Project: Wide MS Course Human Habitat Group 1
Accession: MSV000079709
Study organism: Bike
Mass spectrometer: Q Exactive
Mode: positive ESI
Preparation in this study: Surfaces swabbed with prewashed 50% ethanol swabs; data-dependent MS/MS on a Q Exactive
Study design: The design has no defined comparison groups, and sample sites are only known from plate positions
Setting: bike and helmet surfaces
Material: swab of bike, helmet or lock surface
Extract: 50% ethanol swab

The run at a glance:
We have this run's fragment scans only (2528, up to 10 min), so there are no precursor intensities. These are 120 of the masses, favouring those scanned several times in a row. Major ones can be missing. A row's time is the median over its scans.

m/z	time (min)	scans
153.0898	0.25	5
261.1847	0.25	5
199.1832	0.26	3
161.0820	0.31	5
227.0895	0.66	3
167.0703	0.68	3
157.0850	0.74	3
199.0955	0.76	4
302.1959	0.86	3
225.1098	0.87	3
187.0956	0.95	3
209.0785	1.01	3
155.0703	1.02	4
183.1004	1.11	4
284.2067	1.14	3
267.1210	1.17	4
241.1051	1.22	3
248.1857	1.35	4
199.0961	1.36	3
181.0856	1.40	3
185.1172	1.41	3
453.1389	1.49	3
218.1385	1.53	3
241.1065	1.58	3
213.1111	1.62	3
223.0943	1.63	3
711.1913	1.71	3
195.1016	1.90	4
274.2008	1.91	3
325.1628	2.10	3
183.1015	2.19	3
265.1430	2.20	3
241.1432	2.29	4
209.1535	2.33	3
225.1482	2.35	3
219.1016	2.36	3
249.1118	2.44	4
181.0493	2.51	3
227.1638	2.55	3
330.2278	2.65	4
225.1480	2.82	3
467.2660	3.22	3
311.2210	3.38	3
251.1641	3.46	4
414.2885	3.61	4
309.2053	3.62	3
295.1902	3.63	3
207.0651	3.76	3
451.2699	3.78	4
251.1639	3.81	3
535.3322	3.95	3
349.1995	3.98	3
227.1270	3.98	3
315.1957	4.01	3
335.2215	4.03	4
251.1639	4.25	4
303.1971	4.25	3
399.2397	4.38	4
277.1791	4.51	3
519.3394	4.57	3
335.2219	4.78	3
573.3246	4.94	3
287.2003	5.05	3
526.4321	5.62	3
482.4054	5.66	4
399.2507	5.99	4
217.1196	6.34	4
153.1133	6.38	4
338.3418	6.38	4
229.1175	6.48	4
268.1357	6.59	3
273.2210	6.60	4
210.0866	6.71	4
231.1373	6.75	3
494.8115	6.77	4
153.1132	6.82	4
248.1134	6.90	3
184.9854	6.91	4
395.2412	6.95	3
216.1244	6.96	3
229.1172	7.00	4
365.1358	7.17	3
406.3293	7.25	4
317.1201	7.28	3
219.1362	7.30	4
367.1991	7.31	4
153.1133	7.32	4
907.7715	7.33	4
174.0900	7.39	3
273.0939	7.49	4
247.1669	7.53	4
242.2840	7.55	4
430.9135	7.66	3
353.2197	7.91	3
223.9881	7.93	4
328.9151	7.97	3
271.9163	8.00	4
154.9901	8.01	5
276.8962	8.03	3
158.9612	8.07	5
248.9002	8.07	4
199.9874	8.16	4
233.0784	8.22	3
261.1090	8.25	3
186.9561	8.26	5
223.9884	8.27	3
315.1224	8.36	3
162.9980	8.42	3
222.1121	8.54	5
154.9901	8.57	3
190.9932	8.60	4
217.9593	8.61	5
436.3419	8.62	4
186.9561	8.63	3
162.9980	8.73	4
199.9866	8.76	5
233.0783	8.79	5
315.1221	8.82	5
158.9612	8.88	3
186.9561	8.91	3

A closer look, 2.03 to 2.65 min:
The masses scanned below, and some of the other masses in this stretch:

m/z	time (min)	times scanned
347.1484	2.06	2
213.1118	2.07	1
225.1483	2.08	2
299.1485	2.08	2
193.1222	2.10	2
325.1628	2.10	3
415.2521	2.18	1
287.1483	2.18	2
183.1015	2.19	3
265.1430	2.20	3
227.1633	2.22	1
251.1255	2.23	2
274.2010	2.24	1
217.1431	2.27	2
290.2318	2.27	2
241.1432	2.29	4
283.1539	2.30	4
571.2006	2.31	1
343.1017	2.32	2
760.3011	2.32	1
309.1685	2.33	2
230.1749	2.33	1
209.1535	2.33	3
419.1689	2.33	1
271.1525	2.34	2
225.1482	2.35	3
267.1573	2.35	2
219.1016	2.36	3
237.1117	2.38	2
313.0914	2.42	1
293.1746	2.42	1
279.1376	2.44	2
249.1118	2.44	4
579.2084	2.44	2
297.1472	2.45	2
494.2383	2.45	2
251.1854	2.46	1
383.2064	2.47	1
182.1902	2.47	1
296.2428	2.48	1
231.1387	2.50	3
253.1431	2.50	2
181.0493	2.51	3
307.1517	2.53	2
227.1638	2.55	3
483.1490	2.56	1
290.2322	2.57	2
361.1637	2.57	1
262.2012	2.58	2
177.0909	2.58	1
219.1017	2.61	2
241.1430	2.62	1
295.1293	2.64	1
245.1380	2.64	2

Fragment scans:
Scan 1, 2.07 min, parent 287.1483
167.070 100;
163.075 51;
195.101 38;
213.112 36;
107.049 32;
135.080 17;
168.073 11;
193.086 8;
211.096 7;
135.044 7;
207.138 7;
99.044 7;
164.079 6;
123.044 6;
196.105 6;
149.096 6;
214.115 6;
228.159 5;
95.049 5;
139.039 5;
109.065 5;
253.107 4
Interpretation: Ion C14H23O6+, likely [M+H]+ of C14H22O6; structure open.
Peak assignments: 253.107 = C13H17O5+ | 213.112 = C11H17O4+ (C3H6O2 lost) | 211.096 = C11H15O4+ (C3H8O2 lost) | 207.138 = C13H19O2+ (CH4O4 lost) | 195.101 = C11H15O3+ (C3H8O3 lost) | 193.086 = C11H13O3+ | 167.070 = C9H11O3+ (C5H12O3 lost) | 139.039 = C7H7O3+ (C7H16O3 lost) | 135.044 = C8H7O2+ | 123.044 = C7H7O2+ (C7H16O4 lost) | 109.065 = C7H9O+ (C7H14O5 lost) | 107.049 = C7H7O+ (C7H16O5 lost) | 99.044 = C5H7O2+ (C9H16O4 lost) | 95.049 = C6H7O+ (C8H16O5 lost)
Candidates for C14H22O6 [M+H]+, with the chance of each: COc1cc(CCCO)cc(OC)c1OC(CO)CO (14%) | none of these (86%)

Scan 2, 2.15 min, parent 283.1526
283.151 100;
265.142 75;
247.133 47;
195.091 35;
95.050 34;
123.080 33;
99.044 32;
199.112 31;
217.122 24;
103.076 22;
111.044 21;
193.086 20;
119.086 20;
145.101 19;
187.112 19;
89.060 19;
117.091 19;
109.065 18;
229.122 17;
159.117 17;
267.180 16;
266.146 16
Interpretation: Neutral losses: H2O to 265.142, 2 H2O to 247.133, 3 H2O to 229.122. Low-mass fragments fit 159.117 C12H15+, 145.101 C11H13+, 119.086 C9H11+, 117.091 C6H13O2+, 111.044 C6H7O2+, 109.065 C7H9O+, 103.076 C5H11O2+, 99.044 C5H7O2+, 95.050 C6H7O+, 89.060 C4H9O2+. No formula scored well. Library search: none.

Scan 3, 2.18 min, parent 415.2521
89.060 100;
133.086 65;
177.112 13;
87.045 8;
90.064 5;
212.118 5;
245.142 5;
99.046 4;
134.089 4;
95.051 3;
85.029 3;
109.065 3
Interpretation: Likely Nonaethylene glycol, OCCOCCOCCOCCOCCOCCOCCOCCOCCO (C18H38O10, [M+H]+). Likely class: Organooxygen compounds.
Peak assignments: 177.112 = C8H17O4+ from *CCOCCOCCOCCO | 89.060 = C4H9O2+ from *CCOCCO | 87.045 = C4H7O2+
Candidates for C18H38O10 [M+H]+, with the chance of each: Nonaethylene glycol, OCCOCCOCCOCCOCCOCCOCCOCCOCCO (89%) | none of these (11%)

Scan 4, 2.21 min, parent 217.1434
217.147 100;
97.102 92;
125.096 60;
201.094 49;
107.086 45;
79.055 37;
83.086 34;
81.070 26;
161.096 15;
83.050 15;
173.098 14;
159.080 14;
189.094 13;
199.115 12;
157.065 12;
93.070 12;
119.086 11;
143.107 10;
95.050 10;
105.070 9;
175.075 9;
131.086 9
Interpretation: Low-mass fragments fit 143.107 C8H15O2+, 97.102 C7H13+, 83.086 C6H11+, 83.050 C5H7O+, 81.070 C6H9+. No formula scored well. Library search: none.

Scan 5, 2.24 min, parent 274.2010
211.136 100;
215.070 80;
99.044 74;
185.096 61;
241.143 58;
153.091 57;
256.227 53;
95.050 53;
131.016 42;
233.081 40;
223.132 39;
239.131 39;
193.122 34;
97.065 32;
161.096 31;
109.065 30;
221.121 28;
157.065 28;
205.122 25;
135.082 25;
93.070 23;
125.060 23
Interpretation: Ion formula probably C14H28NO4+. This ion alone may not settle the call. Much of the strong signal is not assigned to this ion.

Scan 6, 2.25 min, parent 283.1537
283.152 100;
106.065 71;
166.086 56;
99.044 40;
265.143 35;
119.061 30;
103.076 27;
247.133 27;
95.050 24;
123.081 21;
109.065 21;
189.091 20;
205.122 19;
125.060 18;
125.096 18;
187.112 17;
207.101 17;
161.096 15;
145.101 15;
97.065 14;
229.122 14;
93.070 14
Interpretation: Neutral losses: H2O to 265.143, 2 H2O to 247.133, 3 H2O to 229.122. Low-mass fragments fit 145.101 C11H13+, 125.060 C7H9O2+, 119.061 C7H7N2+, 109.065 C7H9O+, 106.065 C7H8N+, 103.076 C5H11O2+, 99.044 C5H7O2+, 97.065 C6H9O+, 95.050 C6H7O+, 93.070 C7H9+. No formula scored well. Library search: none.

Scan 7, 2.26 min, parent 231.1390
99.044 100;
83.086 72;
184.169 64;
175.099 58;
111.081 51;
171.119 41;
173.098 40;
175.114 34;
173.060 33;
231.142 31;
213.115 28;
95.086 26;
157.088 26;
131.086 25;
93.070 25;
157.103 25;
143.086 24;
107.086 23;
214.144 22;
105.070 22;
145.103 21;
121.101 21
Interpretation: Neutral losses: C2H4O2 to 171.119. Low-mass fragments fit 143.086 C11H11+, 131.086 C10H11+, 111.081 C7H11O+, 107.086 C8H11+, 105.070 C8H9+, 99.044 C5H7O2+, 95.086 C7H11+, 93.070 C7H9+, 83.086 C6H11+. No formula scored well. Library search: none.

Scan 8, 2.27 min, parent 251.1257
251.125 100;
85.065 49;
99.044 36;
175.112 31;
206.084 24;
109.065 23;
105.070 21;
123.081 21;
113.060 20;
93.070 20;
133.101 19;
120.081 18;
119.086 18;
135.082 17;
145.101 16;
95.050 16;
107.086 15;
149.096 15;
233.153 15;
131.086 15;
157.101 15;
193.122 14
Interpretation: Low-mass fragments fit 157.101 C12H13+, 120.081 C8H10N+, 113.060 C6H9O2+, 109.065 C7H9O+, 107.086 C8H11+, 99.044 C5H7O2+, 95.050 C6H7O+, 93.070 C7H9+, 85.065 C5H9O+. Ranked ion formulas (unconfirmed): C12H20NaO4+ 0.09. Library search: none.

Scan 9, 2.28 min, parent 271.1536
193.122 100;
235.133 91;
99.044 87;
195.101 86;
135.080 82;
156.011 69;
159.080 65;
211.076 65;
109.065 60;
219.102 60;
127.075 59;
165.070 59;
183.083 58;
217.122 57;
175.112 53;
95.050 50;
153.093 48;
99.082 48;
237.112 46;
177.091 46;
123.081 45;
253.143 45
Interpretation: Ion C14H23O5+, likely [M+H]+ of C14H22O5; structure open.
Peak assignments: 253.143 = C14H21O4+ (H2O lost) | 237.112 = C13H17O4+ | 235.133 = C14H19O3+ (2 H2O lost) | 219.102 = C13H15O3+ | 217.122 = C14H17O2+ (3 H2O lost) | 195.101 = C11H15O3+ (C3H8O2 lost) | 193.122 = C12H17O2+ (C2H6O3 lost) | 177.091 = C11H13O2+ | 175.112 = C12H15O+ | 159.080 = C11H11O+ | 127.075 = C7H11O2+ (C7H12O3 lost) | 109.065 = C7H9O+ (C7H14O4 lost) | 99.044 = C5H7O2+ (C9H16O3 lost) | 95.050 = C6H7O+ (C8H16O4 lost)

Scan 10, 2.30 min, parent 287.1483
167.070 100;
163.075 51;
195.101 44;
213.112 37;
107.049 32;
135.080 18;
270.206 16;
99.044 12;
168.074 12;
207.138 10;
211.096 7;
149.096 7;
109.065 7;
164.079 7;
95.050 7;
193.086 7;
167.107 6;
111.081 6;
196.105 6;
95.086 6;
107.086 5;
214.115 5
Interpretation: Ion C14H23O6+, likely [M+H]+ of C14H22O6; structure open.
Peak assignments: 213.112 = C11H17O4+ (C3H6O2 lost) | 211.096 = C11H15O4+ (C3H8O2 lost) | 207.138 = C13H19O2+ (CH4O4 lost) | 195.101 = C11H15O3+ (C3H8O3 lost) | 193.086 = C11H13O3+ | 167.107 = C10H15O2+ (C4H8O4 lost) | 167.070 = C9H11O3+ (C5H12O3 lost) | 111.081 = C7H11O+ (C7H12O5 lost) | 109.065 = C7H9O+ (C7H14O5 lost) | 107.086 = C8H11+ (C6H12O6 lost) | 107.049 = C7H7O+ (C7H16O5 lost) | 99.044 = C5H7O2+ (C9H16O4 lost) | 95.086 = C7H11+ (C7H12O6 lost) | 95.050 = C6H7O+ (C8H16O5 lost)
Candidates for C14H22O6 [M+H]+, with the chance of each: COc1cc(CCCO)cc(OC)c1OC(CO)CO (13%) | none of these (87%)

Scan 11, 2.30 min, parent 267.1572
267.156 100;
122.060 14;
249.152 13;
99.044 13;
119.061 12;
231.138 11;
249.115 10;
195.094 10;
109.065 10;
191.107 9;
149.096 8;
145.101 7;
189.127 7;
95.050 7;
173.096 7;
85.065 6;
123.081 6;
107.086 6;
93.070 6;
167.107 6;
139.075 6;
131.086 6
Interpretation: Ion formula probably C13H24NaO4+. This spectrum alone may not be enough to confirm it.
Peak assignments: 267.156 = C13H24NaO4+ (precursor) | 189.127 = C13H17O+ | 167.107 = C10H15O2+ | 145.101 = C11H13+ | 139.075 = C8H11O2+ | 131.086 = C10H11+ | 109.065 = C7H9O+ | 107.086 = C8H11+ | 99.044 = C5H7O2+ (C8H17NaO2 lost) | 95.050 = C6H7O+ | 93.070 = C7H9+ | 85.065 = C5H9O+ (C8H15NaO3 lost)
Candidates for C13H24O4 [M+Na]+, with the chance of each: Brassylic acid, O=C(O)CCCCCCCCCCCC(=O)O (16%) | none of these (84%)

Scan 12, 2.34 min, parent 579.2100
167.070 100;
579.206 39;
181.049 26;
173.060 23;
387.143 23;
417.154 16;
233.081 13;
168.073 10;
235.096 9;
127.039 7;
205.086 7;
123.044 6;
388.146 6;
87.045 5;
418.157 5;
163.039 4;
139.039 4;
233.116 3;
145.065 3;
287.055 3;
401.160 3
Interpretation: Low-mass fragments fit 127.039 C6H7O3+, 123.044 C7H7O2+. Ranked ion formulas (unconfirmed): C32H32N2NaO7+ 0.14. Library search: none.

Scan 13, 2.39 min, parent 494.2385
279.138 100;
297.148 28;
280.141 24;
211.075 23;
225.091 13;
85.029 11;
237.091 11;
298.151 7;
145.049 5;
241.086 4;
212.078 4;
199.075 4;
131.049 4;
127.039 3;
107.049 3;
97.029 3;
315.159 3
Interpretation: Ion C25H36NO9+, likely [M+NH4]+ of C25H32O9; structure open.

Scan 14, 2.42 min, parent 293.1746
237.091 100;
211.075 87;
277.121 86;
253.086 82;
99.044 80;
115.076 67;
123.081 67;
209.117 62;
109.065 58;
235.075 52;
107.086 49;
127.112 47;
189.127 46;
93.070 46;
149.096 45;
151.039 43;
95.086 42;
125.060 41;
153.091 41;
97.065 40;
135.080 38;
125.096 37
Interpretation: Low-mass fragments fit 127.112 C8H15O+, 125.060 C7H9O2+, 115.076 C6H11O2+, 109.065 C7H9O+, 107.086 C8H11+, 99.044 C5H7O2+, 97.065 C6H9O+, 95.086 C7H11+, 93.070 C7H9+. No formula scored well. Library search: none.

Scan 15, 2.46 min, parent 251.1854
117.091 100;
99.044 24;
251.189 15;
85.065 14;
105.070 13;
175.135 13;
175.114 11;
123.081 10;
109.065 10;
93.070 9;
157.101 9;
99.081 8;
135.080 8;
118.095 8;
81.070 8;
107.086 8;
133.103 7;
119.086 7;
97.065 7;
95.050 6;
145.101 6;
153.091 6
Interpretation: Ion C12H27O5+, likely [M+H]+ of C12H26O5; structure open. Likely class: Organooxygen compounds.
Peak assignments: 153.091 = C9H13O2+ | 119.086 = C9H11+ | 117.091 = C6H13O2+ (C6H14O3 lost) | 109.065 = C7H9O+ | 107.086 = C8H11+ | 105.070 = C8H9+ | 99.081 = C6H11O+ | 99.044 = C5H7O2+ | 97.065 = C6H9O+ | 95.050 = C6H7O+ | 93.070 = C7H9+ | 85.065 = C5H9O+ | 81.070 = C6H9+

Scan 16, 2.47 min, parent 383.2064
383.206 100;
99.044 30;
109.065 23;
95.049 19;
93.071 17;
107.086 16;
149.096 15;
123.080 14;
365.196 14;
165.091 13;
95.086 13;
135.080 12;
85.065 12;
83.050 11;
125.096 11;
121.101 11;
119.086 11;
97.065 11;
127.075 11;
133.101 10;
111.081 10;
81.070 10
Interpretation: Ion formula probably C20H31O7+.
Peak assignments: 383.206 = C20H31O7+ (precursor) | 365.196 = C20H29O6+ (H2O lost) | 165.091 = C10H13O2+ | 127.075 = C7H11O2+ | 119.086 = C9H11+ | 111.081 = C7H11O+ | 109.065 = C7H9O+ | 107.086 = C8H11+ | 99.044 = C5H7O2+ | 97.065 = C6H9O+ | 95.086 = C7H11+ | 95.049 = C6H7O+ | 85.065 = C5H9O+ | 83.050 = C5H7O+ | 81.070 = C6H9+

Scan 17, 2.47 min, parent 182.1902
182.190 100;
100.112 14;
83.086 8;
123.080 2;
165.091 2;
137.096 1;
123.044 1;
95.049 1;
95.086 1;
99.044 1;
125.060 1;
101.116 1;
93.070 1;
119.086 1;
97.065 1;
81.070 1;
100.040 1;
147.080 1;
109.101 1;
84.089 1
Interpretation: The ion is C12H24N+.
Peak assignments: 182.190 = C12H24N+ (precursor) | 109.101 = C8H13+ (C4H11N lost) | 100.112 = C6H14N+ (C6H10 lost) | 95.086 = C7H11+ (C5H13N lost) | 93.070 = C7H9+ | 83.086 = C6H11+ (C6H13N lost) | 81.070 = C6H9+ (C6H15N lost)

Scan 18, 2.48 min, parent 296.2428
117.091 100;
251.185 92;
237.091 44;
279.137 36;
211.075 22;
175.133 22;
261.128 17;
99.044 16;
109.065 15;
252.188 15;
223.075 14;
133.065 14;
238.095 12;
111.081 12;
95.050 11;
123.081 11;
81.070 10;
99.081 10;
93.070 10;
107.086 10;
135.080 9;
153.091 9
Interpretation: Ion C14H34NO5+, likely [M+NH4]+ of C14H30O5; structure open. Likely class: Organooxygen compounds.
Peak assignments: 251.185 = C12H27O5+ (C2H7N lost) | 153.091 = C9H13O2+ | 117.091 = C6H13O2+ | 111.081 = C7H11O+ | 109.065 = C7H9O+ | 107.086 = C8H11+ | 99.081 = C6H11O+ | 99.044 = C5H7O2+ | 95.050 = C6H7O+ | 93.070 = C7H9+ | 81.070 = C6H9+
Candidates for C14H30O5 [M+NH4]+, with the chance of each: CCOCC(C)OCC(C)OCC(C)OCC(C)O (12%) | CCOCCCOCCCOCCCOCCCO (in silico) (3%) | none of these (85%)

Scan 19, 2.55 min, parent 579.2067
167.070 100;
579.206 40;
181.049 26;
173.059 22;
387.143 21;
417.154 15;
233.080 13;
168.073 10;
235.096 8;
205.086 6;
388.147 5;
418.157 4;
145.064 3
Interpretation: The ion is C28H35O13+. Likely class: Lignan glycosides.
Peak assignments: 579.206 = C28H35O13+ (precursor) | 417.154 = C22H25O8+ (C6H10O5 lost) | 387.143 = C21H23O7+ (C7H12O6 lost) | 235.096 = C13H15O4+ | 233.080 = C13H13O4+ | 205.086 = C12H13O3+ | 181.049 = C9H9O4+ | 173.059 = C11H9O2+ | 167.070 = C9H11O3+
Candidates for C28H36O14 [M+H-H2O]+, with the chance of each: COc1cc(C2OCC3(OC4OC(CO)C(O)C(O)C4O)C(c4cc(OC)c(O)c(OC)c4)OCC23)cc(OC)c1O (15%) | none of these (85%)

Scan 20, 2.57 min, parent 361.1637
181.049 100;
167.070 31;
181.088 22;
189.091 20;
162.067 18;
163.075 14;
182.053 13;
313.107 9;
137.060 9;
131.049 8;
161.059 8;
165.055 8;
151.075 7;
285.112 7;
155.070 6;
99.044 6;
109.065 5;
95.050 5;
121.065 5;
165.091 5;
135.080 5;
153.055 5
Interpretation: Ion C20H25O6+, likely [M+H]+ of C20H24O6; structure open.
Peak assignments: 313.107 = C18H17O5+ | 285.112 = C17H17O4+ (C3H8O2 lost) | 189.091 = C12H13O2+ (C8H12O4 lost) | 181.049 = C9H9O4+ (C11H16O2 lost) | 167.070 = C9H11O3+ (C11H14O3 lost) | 165.091 = C10H13O2+ (C10H12O4 lost) | 165.055 = C9H9O3+ (C11H16O3 lost) | 163.075 = C10H11O2+ (C10H14O4 lost) | 162.067 = C10H10O2+• | 161.059 = C10H9O2+ | 155.070 = C8H11O3+ | 153.055 = C8H9O3+ | 151.075 = C9H11O2+ | 137.060 = C8H9O2+ | 131.049 = C9H7O+ | 121.065 = C8H9O+ | 109.065 = C7H9O+ | 99.044 = C5H7O2+ | 95.050 = C6H7O+

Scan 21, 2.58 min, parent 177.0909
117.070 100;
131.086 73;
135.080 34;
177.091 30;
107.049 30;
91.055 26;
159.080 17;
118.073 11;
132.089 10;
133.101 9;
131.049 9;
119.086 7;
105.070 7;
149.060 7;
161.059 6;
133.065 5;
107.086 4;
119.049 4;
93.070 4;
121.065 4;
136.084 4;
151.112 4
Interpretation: The ion is C11H13O2+.
Peak assignments: 177.091 = C11H13O2+ (precursor) | 161.059 = C10H9O2+ (CH4 lost) | 159.080 = C11H11O+ (H2O lost) | 149.060 = C9H9O2+ (C2H4 lost) | 133.065 = C9H9O+ (C2H4O lost) | 131.086 = C10H11+ (CH2O2 lost) | 131.049 = C9H7O+ (C2H6O lost) | 119.086 = C9H11+ (C2H2O2 lost) | 119.049 = C8H7O+ (C3H6O lost) | 117.070 = C9H9+ (C2H4O2 lost) | 107.086 = C8H11+ (C3H2O2 lost) | 107.049 = C7H7O+ (C4H6O lost) | 105.070 = C8H9+ (C3H4O2 lost) | 93.070 = C7H9+ (C4H4O2 lost) | 91.055 = C7H7+ (C4H6O2 lost)

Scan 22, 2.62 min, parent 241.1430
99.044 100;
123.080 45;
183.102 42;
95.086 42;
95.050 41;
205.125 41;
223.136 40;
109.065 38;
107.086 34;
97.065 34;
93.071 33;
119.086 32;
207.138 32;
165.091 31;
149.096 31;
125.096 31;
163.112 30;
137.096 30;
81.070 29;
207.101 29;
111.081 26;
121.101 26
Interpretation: The ion is C13H21O4+.
Peak assignments: 207.101 = C12H15O3+ | 183.102 = C10H15O3+ (C3H6O lost) | 165.091 = C10H13O2+ (C3H8O2 lost) | 163.112 = C11H15O+ (C2H6O3 lost) | 137.096 = C9H13O+ (C4H8O3 lost) | 119.086 = C9H11+ (C4H10O4 lost) | 111.081 = C7H11O+ (C6H10O3 lost) | 109.065 = C7H9O+ (C6H12O3 lost) | 107.086 = C8H11+ (C5H10O4 lost) | 99.044 = C5H7O2+ (C8H14O2 lost) | 97.065 = C6H9O+ (C7H12O3 lost) | 95.086 = C7H11+ (C6H10O4 lost) | 95.050 = C6H7O+ (C7H14O3 lost) | 81.070 = C6H9+ (C7H12O4 lost)

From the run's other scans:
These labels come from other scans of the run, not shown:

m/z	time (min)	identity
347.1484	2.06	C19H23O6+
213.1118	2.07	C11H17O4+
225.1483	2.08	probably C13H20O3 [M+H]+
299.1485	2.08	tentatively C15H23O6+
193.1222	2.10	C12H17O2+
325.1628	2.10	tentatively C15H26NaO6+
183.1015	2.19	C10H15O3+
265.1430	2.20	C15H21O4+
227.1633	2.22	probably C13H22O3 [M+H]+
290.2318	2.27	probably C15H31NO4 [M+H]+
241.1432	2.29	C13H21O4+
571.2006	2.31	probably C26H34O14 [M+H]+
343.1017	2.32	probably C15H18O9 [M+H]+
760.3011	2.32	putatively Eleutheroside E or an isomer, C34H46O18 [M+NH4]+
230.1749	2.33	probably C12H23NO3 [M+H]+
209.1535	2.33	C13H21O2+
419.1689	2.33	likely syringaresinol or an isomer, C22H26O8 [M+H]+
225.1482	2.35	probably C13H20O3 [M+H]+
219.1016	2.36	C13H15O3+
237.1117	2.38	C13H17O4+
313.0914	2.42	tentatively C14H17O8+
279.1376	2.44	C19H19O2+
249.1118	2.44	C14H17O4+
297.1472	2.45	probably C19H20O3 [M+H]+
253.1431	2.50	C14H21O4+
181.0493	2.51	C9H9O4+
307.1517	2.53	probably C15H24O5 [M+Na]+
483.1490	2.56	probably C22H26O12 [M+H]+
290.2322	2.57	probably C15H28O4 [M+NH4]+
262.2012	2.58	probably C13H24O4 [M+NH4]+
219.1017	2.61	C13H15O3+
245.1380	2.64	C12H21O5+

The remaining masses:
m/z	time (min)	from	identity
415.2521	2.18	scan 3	likely Nonaethylene glycol, C18H38O10 [M+H]+, usually a lab contaminant
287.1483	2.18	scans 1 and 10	probably C14H22O6 [M+H]+
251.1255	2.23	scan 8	no label
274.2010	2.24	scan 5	tentatively C14H28NO4+ (the spectrum may be mixed)
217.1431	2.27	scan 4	no label
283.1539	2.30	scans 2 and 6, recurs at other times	no label (perhaps background, or a peak's tail)
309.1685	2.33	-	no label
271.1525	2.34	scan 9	probably C14H22O5 [M+H]+
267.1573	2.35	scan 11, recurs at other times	tentatively C13H24NaO4+ (perhaps background, or a peak's tail)
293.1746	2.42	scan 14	no label
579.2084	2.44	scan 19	C28H35O13+
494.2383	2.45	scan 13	probably C25H32O9 [M+NH4]+
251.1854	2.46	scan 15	probably C12H26O5 [M+H]+
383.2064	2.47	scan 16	tentatively C20H31O7+
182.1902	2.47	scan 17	C12H24N+
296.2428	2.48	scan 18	probably C14H30O5 [M+NH4]+
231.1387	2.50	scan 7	no label
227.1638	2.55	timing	probably [M+H-H2O]+ of the molecule that gives 262.2012 (C13H24O4)
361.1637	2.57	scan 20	probably C20H24O6 [M+H]+
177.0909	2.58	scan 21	C11H13O2+
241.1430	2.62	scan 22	C13H21O4+
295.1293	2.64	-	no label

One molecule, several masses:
- At 2.58 min, 2 masses probably come from one molecule, C13H24O4: 262.2012 [M+NH4]+ and 227.1638 [M+H-H2O]+.